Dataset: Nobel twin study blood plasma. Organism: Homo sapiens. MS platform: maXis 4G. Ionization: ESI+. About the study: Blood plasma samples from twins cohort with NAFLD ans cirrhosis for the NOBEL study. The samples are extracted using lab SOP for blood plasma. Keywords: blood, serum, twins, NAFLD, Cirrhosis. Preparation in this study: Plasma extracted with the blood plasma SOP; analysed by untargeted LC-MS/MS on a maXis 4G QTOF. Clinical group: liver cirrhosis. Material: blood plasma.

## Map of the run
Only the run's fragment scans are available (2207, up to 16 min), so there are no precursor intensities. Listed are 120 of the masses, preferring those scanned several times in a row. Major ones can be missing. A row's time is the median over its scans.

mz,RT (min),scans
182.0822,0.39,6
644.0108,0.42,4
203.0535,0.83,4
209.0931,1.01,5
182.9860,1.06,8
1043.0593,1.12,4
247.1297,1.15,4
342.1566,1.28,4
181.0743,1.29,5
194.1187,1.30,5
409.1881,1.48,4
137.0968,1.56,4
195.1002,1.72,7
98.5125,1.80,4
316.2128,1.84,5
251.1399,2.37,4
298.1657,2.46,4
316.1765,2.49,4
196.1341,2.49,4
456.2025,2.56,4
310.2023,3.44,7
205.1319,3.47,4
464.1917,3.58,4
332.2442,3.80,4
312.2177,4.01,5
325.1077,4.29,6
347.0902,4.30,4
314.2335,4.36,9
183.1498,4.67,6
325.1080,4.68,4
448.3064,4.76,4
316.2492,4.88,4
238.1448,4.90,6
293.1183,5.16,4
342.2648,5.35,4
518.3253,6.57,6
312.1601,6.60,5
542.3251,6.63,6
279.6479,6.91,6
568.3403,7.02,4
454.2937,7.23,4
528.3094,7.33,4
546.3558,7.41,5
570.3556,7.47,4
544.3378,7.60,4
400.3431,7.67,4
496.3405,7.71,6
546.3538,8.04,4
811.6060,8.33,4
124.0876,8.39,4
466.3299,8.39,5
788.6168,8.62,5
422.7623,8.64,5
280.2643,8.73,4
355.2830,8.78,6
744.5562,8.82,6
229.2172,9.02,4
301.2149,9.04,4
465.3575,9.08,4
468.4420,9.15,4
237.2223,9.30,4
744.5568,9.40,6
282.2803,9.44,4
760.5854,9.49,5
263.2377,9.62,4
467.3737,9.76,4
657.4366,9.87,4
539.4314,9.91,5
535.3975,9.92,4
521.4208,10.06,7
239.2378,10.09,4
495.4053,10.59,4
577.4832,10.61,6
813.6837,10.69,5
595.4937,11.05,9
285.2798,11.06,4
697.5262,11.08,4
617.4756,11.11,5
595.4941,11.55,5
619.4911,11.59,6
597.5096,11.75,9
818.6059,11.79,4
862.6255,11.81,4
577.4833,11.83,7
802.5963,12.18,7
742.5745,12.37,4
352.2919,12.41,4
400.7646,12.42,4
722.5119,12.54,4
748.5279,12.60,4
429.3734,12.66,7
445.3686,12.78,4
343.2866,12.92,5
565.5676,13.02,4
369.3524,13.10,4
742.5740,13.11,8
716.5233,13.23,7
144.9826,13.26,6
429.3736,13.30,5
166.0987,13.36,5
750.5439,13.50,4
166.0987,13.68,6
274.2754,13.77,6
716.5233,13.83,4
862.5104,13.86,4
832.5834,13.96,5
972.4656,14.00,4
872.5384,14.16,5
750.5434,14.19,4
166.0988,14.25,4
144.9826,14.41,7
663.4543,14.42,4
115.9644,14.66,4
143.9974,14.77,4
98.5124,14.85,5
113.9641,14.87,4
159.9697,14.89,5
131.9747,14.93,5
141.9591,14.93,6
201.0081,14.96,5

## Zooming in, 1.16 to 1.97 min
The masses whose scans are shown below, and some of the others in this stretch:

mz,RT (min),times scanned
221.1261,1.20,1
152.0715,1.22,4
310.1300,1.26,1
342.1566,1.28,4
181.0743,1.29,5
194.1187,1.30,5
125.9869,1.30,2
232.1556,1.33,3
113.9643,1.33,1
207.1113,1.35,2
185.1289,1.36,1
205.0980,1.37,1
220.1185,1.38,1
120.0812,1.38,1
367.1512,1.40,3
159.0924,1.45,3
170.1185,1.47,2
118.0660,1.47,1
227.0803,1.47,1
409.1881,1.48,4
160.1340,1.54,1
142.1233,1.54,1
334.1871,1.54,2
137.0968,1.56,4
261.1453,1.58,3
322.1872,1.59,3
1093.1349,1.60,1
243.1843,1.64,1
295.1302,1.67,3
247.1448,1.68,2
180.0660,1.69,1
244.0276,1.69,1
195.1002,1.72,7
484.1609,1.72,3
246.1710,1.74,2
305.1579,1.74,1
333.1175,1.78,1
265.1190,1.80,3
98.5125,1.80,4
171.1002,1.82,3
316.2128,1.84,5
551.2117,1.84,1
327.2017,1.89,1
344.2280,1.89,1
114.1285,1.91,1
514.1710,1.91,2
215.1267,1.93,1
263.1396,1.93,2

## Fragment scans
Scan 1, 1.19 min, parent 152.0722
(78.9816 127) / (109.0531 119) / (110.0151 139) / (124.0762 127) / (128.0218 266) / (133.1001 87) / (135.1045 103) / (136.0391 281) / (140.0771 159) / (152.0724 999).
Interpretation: The ion is C8H10NO2+. This scan alone may not settle the call.

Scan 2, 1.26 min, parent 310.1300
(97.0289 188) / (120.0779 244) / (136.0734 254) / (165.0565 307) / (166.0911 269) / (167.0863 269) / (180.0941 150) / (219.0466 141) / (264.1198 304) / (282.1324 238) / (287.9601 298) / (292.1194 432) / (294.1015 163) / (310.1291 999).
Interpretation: Best ion formula, uncertain: C15H20NO6+.

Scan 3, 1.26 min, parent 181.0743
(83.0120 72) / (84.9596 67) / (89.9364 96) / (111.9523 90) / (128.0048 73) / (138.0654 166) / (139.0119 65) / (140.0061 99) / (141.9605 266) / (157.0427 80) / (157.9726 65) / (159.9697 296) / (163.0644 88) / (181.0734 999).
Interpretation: Reads as inorganic or metal-containing ion. This scan alone may not settle the call.

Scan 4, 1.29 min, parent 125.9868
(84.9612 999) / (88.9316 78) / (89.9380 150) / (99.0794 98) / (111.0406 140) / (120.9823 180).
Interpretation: Reads as calcium adduct ion (CaC3H4NO2+). This scan alone may not settle the call.

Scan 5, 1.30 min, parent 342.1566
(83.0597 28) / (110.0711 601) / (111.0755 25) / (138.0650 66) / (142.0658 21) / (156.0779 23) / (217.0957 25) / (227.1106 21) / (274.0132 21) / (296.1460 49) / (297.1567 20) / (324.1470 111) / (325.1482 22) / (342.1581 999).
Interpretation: The ion is C17H20N5O3+. Likely class: Carboxylic acids and derivatives.
Annotated peaks:
83.0597 = C4H7N2+
110.0711 = C5H8N3+
324.1470 = C17H18N5O2+
342.1581 = C17H20N5O3+ precursor

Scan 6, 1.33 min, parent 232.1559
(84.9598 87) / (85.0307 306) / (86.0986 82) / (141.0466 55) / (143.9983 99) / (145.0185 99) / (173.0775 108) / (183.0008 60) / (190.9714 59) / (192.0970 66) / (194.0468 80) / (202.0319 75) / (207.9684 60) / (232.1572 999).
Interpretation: The ion is C11H22NO4+. This scan alone may not settle the call.

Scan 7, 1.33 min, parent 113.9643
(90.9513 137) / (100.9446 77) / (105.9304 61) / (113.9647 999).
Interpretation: Reads as iron adduct ion (FeC2H4NO+). This scan alone may not settle the call.

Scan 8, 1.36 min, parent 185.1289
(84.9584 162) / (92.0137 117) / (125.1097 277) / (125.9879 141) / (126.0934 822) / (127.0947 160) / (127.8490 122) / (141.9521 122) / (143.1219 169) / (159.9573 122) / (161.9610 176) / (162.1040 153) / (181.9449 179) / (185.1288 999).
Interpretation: Likely formula C9H16N2O2 ([M+H]+, ion C9H17N2O2+). Some main peaks are unassigned, so the spectrum may be mixed.

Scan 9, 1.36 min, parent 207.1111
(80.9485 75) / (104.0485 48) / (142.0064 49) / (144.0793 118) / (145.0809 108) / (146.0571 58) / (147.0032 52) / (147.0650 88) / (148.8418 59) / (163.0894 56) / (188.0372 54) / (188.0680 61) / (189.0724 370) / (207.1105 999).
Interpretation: Comes out with scan 8, and the two masses fit one molecule, C9H16N2O2, as [M+H]+ there and [M+Na]+ here. So this ion is probably C9H16N2NaO2+.

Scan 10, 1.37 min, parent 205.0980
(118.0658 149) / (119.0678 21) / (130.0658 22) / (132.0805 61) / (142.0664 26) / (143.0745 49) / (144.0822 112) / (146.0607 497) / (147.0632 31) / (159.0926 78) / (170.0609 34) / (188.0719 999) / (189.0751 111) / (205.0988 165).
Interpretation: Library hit: Tryptophan; C11H12N2O2; [M+H]+; NC(Cc1c[nH]c2ccccc12)C(=O)O. Could also be O=C(O)CNCc1c[nH]c2ccccc12. (Indoles and derivatives).
Annotated peaks:
118.0658 = C8H8N+
130.0658 = C9H8N+
132.0805 = C9H10N+
142.0664 = C10H8N+
144.0822 = C10H10N+
146.0607 = C9H8NO+
159.0926 = C10H11N2+
170.0609 = C11H8NO+
188.0719 = C11H10NO2+
205.0988 = C11H13N2O2+ precursor

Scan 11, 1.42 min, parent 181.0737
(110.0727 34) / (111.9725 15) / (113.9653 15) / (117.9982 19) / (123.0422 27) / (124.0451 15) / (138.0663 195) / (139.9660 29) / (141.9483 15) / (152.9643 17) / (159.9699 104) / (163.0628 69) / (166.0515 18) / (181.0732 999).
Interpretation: The ion is C10H10N2Na+. This ion alone may not settle the call.

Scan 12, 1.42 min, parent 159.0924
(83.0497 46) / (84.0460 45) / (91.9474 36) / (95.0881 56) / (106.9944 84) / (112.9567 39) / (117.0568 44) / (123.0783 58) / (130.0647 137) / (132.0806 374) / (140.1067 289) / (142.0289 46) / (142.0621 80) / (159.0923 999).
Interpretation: Likely formula C10H10N2 ([M+H]+, ion C10H11N2+).

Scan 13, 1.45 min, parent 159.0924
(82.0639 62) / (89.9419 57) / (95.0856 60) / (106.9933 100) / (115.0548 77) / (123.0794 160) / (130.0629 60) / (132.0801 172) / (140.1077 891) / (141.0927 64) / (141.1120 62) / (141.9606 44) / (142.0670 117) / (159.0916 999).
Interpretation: The ion is C10H11N2+. This scan alone may not settle the call.

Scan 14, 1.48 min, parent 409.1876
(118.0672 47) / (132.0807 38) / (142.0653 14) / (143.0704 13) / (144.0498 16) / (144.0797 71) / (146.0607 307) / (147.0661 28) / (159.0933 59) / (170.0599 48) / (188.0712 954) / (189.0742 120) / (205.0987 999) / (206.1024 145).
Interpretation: The ion is C22H25N4O4+. Likely class: Indoles and derivatives.
Annotated peaks:
146.0607 = C9H8NO+
159.0933 = C10H11N2+
170.0599 = C11H8NO+
188.0712 = C11H10NO2+
205.0987 = C11H13N2O2+

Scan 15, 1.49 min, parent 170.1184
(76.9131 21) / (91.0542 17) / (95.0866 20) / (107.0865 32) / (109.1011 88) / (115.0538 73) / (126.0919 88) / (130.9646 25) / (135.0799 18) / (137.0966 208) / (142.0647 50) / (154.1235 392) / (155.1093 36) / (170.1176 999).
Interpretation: The ion is C9H16NO2+.

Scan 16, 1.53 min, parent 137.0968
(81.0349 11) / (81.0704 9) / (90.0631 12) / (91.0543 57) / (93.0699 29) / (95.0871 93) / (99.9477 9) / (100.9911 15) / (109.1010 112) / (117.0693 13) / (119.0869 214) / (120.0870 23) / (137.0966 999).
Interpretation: The ion is C9H13O+.
Annotated peaks:
81.0349 = C5H5O+
81.0704 = C6H9+
91.0543 = C7H7+
93.0699 = C7H9+
95.0871 = C7H11+
109.1010 = C8H13+
119.0869 = C9H11+
137.0966 = C9H13O+ precursor

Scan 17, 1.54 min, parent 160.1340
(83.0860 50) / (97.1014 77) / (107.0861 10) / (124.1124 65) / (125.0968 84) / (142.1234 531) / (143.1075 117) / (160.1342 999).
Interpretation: C8H17NO2, seen as [M+H]+. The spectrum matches Pregabalin, CC(C)CC(CN)CC(=O)O (MSI level 2). Compound class: Organic acids and derivatives / Carboxylic acids and derivatives.
Annotated peaks:
83.0860 = C6H11+
97.1014 = C7H13+
124.1124 = C8H14N+
125.0968 = C8H13O+
142.1234 = C8H16NO+
143.1075 = C8H15O2+
160.1342 = C8H18NO2+ precursor

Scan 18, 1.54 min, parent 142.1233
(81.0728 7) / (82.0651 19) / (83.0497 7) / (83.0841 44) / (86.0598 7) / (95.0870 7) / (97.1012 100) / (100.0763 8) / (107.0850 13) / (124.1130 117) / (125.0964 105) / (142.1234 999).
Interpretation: Comes out with scan 17, and the two masses fit one molecule, C8H17NO2, as [M+H]+ there and [M+H-H2O]+ here. The ion is then C8H16NO+.
Annotated peaks:
82.0651 = C5H8N+
83.0497 = C5H7O+
86.0598 = C4H8NO+
95.0870 = C7H11+
97.1012 = C7H13+
100.0763 = C5H10NO+
107.0850 = C8H11+
124.1130 = C8H14N+
125.0964 = C8H13O+
142.1234 = C8H16NO+ precursor

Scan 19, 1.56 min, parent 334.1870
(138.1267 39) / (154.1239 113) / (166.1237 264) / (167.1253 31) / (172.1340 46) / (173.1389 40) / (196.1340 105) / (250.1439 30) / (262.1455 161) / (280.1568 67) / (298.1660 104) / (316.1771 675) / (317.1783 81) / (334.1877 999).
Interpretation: Likely formula C15H27NO7 ([M+H]+, ion C15H28NO7+).
Annotated peaks:
154.1239 = C9H16NO+
166.1237 = C10H16NO+
172.1340 = C9H18NO2+
196.1340 = C11H18NO2+
250.1439 = C14H20NO3+
262.1455 = C15H20NO3+
280.1568 = C15H22NO4+
298.1660 = C15H24NO5+
316.1771 = C15H26NO6+
334.1877 = C15H28NO7+ precursor

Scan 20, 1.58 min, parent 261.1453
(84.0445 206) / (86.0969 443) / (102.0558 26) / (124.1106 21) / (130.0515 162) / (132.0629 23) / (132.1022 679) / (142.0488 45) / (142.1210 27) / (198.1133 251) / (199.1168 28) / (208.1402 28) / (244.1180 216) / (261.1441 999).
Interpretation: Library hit: gamma-Glutamylleucine; C11H20N2O5; [M+H]+; CC(C)CC(N=C(O)CCC(N)C(=O)O)C(=O)O. Stereochemistry is not determined. Belongs to Organic acids and derivatives / Carboxylic acids and derivatives.
Annotated peaks:
84.0445 = C4H6NO+
86.0969 = C5H12N+
102.0558 = C4H8NO2+
130.0515 = C5H8NO3+
132.1022 = C6H14NO2+
198.1133 = C10H16NO3+
244.1180 = C11H18NO5+
261.1441 = C11H21N2O5+ precursor

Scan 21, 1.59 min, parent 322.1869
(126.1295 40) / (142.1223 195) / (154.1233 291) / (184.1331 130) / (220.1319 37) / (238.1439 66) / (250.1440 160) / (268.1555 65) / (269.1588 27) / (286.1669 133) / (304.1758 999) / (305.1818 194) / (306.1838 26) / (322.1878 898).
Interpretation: Likely formula C14H27NO7 ([M+H]+, ion C14H28NO7+).
Annotated peaks:
142.1223 = C8H16NO+
154.1233 = C9H16NO+
184.1331 = C10H18NO2+
238.1439 = C13H20NO3+
250.1440 = C14H20NO3+
268.1555 = C14H22NO4+
286.1669 = C14H24NO5+
304.1758 = C14H26NO6+
322.1878 = C14H28NO7+ precursor

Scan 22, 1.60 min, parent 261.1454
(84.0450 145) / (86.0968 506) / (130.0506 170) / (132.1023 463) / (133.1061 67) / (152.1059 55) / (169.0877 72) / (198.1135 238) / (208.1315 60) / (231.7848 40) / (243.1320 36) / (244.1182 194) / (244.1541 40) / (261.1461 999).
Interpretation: C11H20N2O5, [M+H]+: gamma-Glutamylleucine or an isomer (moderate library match). CC(C)CC(N=C(O)CCC(N)C(=O)O)C(=O)O. (Organic acids and derivatives / Carboxylic acids and derivatives).
Annotated peaks:
84.0450 = C4H6NO+
86.0968 = C5H12N+
130.0506 = C5H8NO3+
132.1023 = C6H14NO2+
169.0877 = C9H13O3+
198.1135 = C10H16NO3+
244.1182 = C11H18NO5+
261.1461 = C11H21N2O5+ precursor

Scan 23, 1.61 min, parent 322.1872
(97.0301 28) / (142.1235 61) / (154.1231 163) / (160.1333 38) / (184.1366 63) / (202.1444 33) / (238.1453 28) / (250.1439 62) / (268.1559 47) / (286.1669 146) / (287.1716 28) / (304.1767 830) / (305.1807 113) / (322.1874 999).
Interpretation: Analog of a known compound (O=CC(NCC(O)CO)C(O)C(O)C(O)CO); mass difference +68.0626, +C5H8. Likely C14H27NO7, observed as [M+H]+. Treat the relationship as a lead only.
Annotated peaks:
142.1235 = C8H16NO+
154.1231 = C9H16NO+
160.1333 = C8H18NO2+
202.1444 = C10H20NO3+
238.1453 = C13H20NO3+
250.1439 = C14H20NO3+
268.1559 = C14H22NO4+
286.1669 = C14H24NO5+
304.1767 = C14H26NO6+
322.1874 = C14H28NO7+ precursor

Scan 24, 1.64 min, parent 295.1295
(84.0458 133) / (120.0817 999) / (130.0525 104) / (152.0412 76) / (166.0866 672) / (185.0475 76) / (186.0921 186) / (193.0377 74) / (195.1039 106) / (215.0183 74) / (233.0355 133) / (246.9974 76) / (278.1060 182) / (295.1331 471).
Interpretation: C14H18N2O5, [M+H]+: Glutamylphenylalanine or an isomer (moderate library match). NC(CCC(=O)NC(Cc1ccccc1)C(=O)O)C(=O)O. Belongs to Organic acids and derivatives / Carboxylic acids and derivatives.
Annotated peaks:
84.0458 = C4H6NO+
120.0817 = C8H10N+
166.0866 = C9H12NO2+
186.0921 = C12H12NO+
295.1331 = C14H19N2O5+ precursor

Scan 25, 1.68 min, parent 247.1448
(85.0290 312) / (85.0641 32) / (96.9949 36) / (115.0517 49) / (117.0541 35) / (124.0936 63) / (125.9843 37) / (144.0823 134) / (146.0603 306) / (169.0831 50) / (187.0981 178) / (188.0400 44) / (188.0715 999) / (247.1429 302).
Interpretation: The ion is C14H19N2O2+. Likely class: Carboxylic acids and derivatives.
Annotated peaks:
85.0290 = C4H5O2+
115.0517 = C4H7N2O2+
144.0823 = C10H10N+
146.0603 = C9H8NO+
188.0715 = C11H10NO2+
247.1429 = C14H19N2O2+ precursor

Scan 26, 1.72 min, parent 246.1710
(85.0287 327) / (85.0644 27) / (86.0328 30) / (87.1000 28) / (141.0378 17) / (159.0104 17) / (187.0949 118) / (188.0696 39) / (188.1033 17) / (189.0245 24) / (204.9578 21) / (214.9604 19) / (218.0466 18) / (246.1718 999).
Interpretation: The ion is C12H24NO4+.
Annotated peaks:
85.0287 = C4H5O2+
85.0644 = C5H9O+
246.1718 = C12H24NO4+ precursor

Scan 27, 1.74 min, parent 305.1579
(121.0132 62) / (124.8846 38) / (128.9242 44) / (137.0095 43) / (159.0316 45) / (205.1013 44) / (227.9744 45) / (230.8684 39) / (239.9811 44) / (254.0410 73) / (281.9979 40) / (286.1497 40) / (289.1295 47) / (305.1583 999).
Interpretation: The ion is C12H26NaO7+. This ion alone may not settle the call.

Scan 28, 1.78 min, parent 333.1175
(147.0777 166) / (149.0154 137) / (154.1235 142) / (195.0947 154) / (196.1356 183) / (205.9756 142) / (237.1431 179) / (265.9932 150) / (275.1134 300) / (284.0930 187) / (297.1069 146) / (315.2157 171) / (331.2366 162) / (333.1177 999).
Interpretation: Best ion formula, uncertain: C12H22NaO9+. This scan alone may not settle the call. Some main peaks are unassigned, so the spectrum may be mixed.

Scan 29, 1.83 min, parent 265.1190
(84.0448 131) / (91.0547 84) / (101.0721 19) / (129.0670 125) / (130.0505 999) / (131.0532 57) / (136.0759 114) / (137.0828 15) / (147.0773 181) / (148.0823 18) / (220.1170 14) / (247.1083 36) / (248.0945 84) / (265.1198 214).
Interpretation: Putatively Phenylacetylglutamine (C13H16N2O4, [M+H]+): N=C(O)CCC(N=C(O)Cc1ccccc1)C(=O)O. Belongs to Organic acids and derivatives / Carboxylic acids and derivatives.
Annotated peaks:
84.0448 = C4H6NO+
91.0547 = C7H7+ benzyl/tropylium
101.0721 = C4H9N2O+
129.0670 = C5H9N2O2+
130.0505 = C5H8NO3+
136.0759 = C8H10NO+
147.0773 = C5H11N2O3+
247.1083 = C13H15N2O3+
248.0945 = C13H14NO4+
265.1198 = C13H17N2O4+ precursor

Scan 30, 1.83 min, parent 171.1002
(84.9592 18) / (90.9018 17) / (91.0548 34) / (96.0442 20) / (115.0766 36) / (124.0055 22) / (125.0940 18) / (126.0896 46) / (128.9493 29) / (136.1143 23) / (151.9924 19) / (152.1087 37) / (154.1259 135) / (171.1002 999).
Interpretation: Losses from the precursor: CH2O2 to 125.0940. Fragments with one fitting formula: 115.0766 C6H11O2+.

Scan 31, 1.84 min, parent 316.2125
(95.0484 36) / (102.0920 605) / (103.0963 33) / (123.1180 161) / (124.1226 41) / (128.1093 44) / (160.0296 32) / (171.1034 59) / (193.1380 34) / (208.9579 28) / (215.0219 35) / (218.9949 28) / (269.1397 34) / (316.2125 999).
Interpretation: Likely formula C16H29NO5 ([M+H]+, ion C16H30NO5+). This scan alone may not settle the call.
Candidates for C16H29NO5 [M+H]+, with the chance of each:
COC(=O)CCC(=O)OCCN1C(C)(C)CC(O)CC1(C)C: 28%
other: 72%
Annotated peaks:
95.0484 = C6H7O+
102.0920 = C5H12NO+
123.1180 = C9H15+
171.1034 = C9H15O3+
316.2125 = C16H30NO5+ precursor

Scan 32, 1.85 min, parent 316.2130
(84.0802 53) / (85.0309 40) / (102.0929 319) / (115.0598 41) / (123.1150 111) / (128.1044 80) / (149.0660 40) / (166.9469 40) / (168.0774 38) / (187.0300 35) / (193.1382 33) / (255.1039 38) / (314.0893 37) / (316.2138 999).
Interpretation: Best ion formula, uncertain: C16H30NO5+. This scan alone may not settle the call.

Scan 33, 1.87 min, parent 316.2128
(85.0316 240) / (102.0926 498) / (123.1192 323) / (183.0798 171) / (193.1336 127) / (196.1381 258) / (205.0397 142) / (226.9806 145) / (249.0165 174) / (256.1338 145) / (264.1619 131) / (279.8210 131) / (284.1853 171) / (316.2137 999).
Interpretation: Best ion formula, uncertain: C16H30NO5+. This scan alone may not settle the call. Some main peaks are unassigned, so the spectrum may be mixed.

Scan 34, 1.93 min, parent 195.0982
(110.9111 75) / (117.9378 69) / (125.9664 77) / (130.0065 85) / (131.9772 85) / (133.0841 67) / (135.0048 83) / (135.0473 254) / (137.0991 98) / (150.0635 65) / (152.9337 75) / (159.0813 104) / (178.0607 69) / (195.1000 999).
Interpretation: Best ion formula, uncertain: C9H16NaO3+. This scan alone may not settle the call.

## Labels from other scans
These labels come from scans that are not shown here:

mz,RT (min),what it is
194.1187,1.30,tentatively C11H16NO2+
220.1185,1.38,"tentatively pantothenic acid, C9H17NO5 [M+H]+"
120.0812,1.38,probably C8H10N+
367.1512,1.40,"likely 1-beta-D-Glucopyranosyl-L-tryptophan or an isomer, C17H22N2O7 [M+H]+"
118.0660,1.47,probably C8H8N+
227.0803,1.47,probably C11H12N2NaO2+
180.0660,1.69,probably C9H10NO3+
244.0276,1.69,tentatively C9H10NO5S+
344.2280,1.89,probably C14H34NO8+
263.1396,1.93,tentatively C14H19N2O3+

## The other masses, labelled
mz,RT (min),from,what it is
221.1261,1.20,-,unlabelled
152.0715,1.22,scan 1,probably C8H10NO2+
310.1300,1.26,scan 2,tentatively C15H20NO6+
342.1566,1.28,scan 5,C17H20N5O3+
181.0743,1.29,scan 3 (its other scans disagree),probably an inorganic or metal-containing ion
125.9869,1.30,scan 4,probably a calcium adduct ion
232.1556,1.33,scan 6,probably C11H22NO4+
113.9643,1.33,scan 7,probably an iron adduct ion
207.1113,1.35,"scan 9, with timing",probably [M+Na]+ of the molecule that gives 185.1289 (C9H16N2O2)
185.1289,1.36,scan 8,probably C9H16N2O2 [M+H]+ (the spectrum may be mixed)
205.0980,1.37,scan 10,"putatively Tryptophan or an isomer, C11H12N2O2 [M+H]+"
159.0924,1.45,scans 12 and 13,probably C10H10N2 [M+H]+
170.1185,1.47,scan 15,probably C9H16NO2+
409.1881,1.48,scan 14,C22H25N4O4+
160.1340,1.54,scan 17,"putatively Pregabalin, C8H17NO2 [M+H]+"
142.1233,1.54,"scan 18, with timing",probably [M+H-H2O]+ of the molecule that gives 160.1340 (putatively Pregabalin)
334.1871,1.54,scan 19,probably C15H27NO7 [M+H]+
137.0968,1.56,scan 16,C9H13O+
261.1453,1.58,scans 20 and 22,"putatively gamma-Glutamylleucine or an isomer, C11H20N2O5 [M+H]+"
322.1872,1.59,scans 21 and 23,probably C14H27NO7 [M+H]+
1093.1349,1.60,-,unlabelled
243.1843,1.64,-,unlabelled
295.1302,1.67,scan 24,"tentatively Glutamylphenylalanine or an isomer, C14H18N2O5 [M+H]+"
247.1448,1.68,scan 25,C14H19N2O2+
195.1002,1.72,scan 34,tentatively C9H16NaO3+
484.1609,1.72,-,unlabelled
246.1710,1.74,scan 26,C12H24NO4+
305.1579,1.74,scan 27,probably C12H26NaO7+
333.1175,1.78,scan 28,tentatively C12H22NaO9+ (the spectrum may be mixed)
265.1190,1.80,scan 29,"putatively Phenylacetylglutamine, C13H16N2O4 [M+H]+"
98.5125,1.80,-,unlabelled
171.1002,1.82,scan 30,unlabelled
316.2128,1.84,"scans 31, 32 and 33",probably C16H29NO5 [M+H]+
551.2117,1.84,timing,probably [2M+Na]+ of the molecule that gives 265.1190 (putatively Phenylacetylglutamine)
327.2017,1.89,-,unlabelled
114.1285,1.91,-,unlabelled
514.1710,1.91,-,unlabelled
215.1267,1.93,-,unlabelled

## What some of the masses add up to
- At 1.36 min, 2 masses probably come from one molecule, C9H16N2O2: 185.1289 [M+H]+ and 207.1113 [M+Na]+.
- At 1.54 min, 2 masses probably come from one molecule, putatively Pregabalin (C8H17NO2): 160.1340 [M+H]+ and 142.1233 [M+H-H2O]+.
- At 1.80 min, 2 masses probably come from one molecule, putatively Phenylacetylglutamine (C13H16N2O4): 265.1190 [M+H]+ and 551.2117 [2M+Na]+.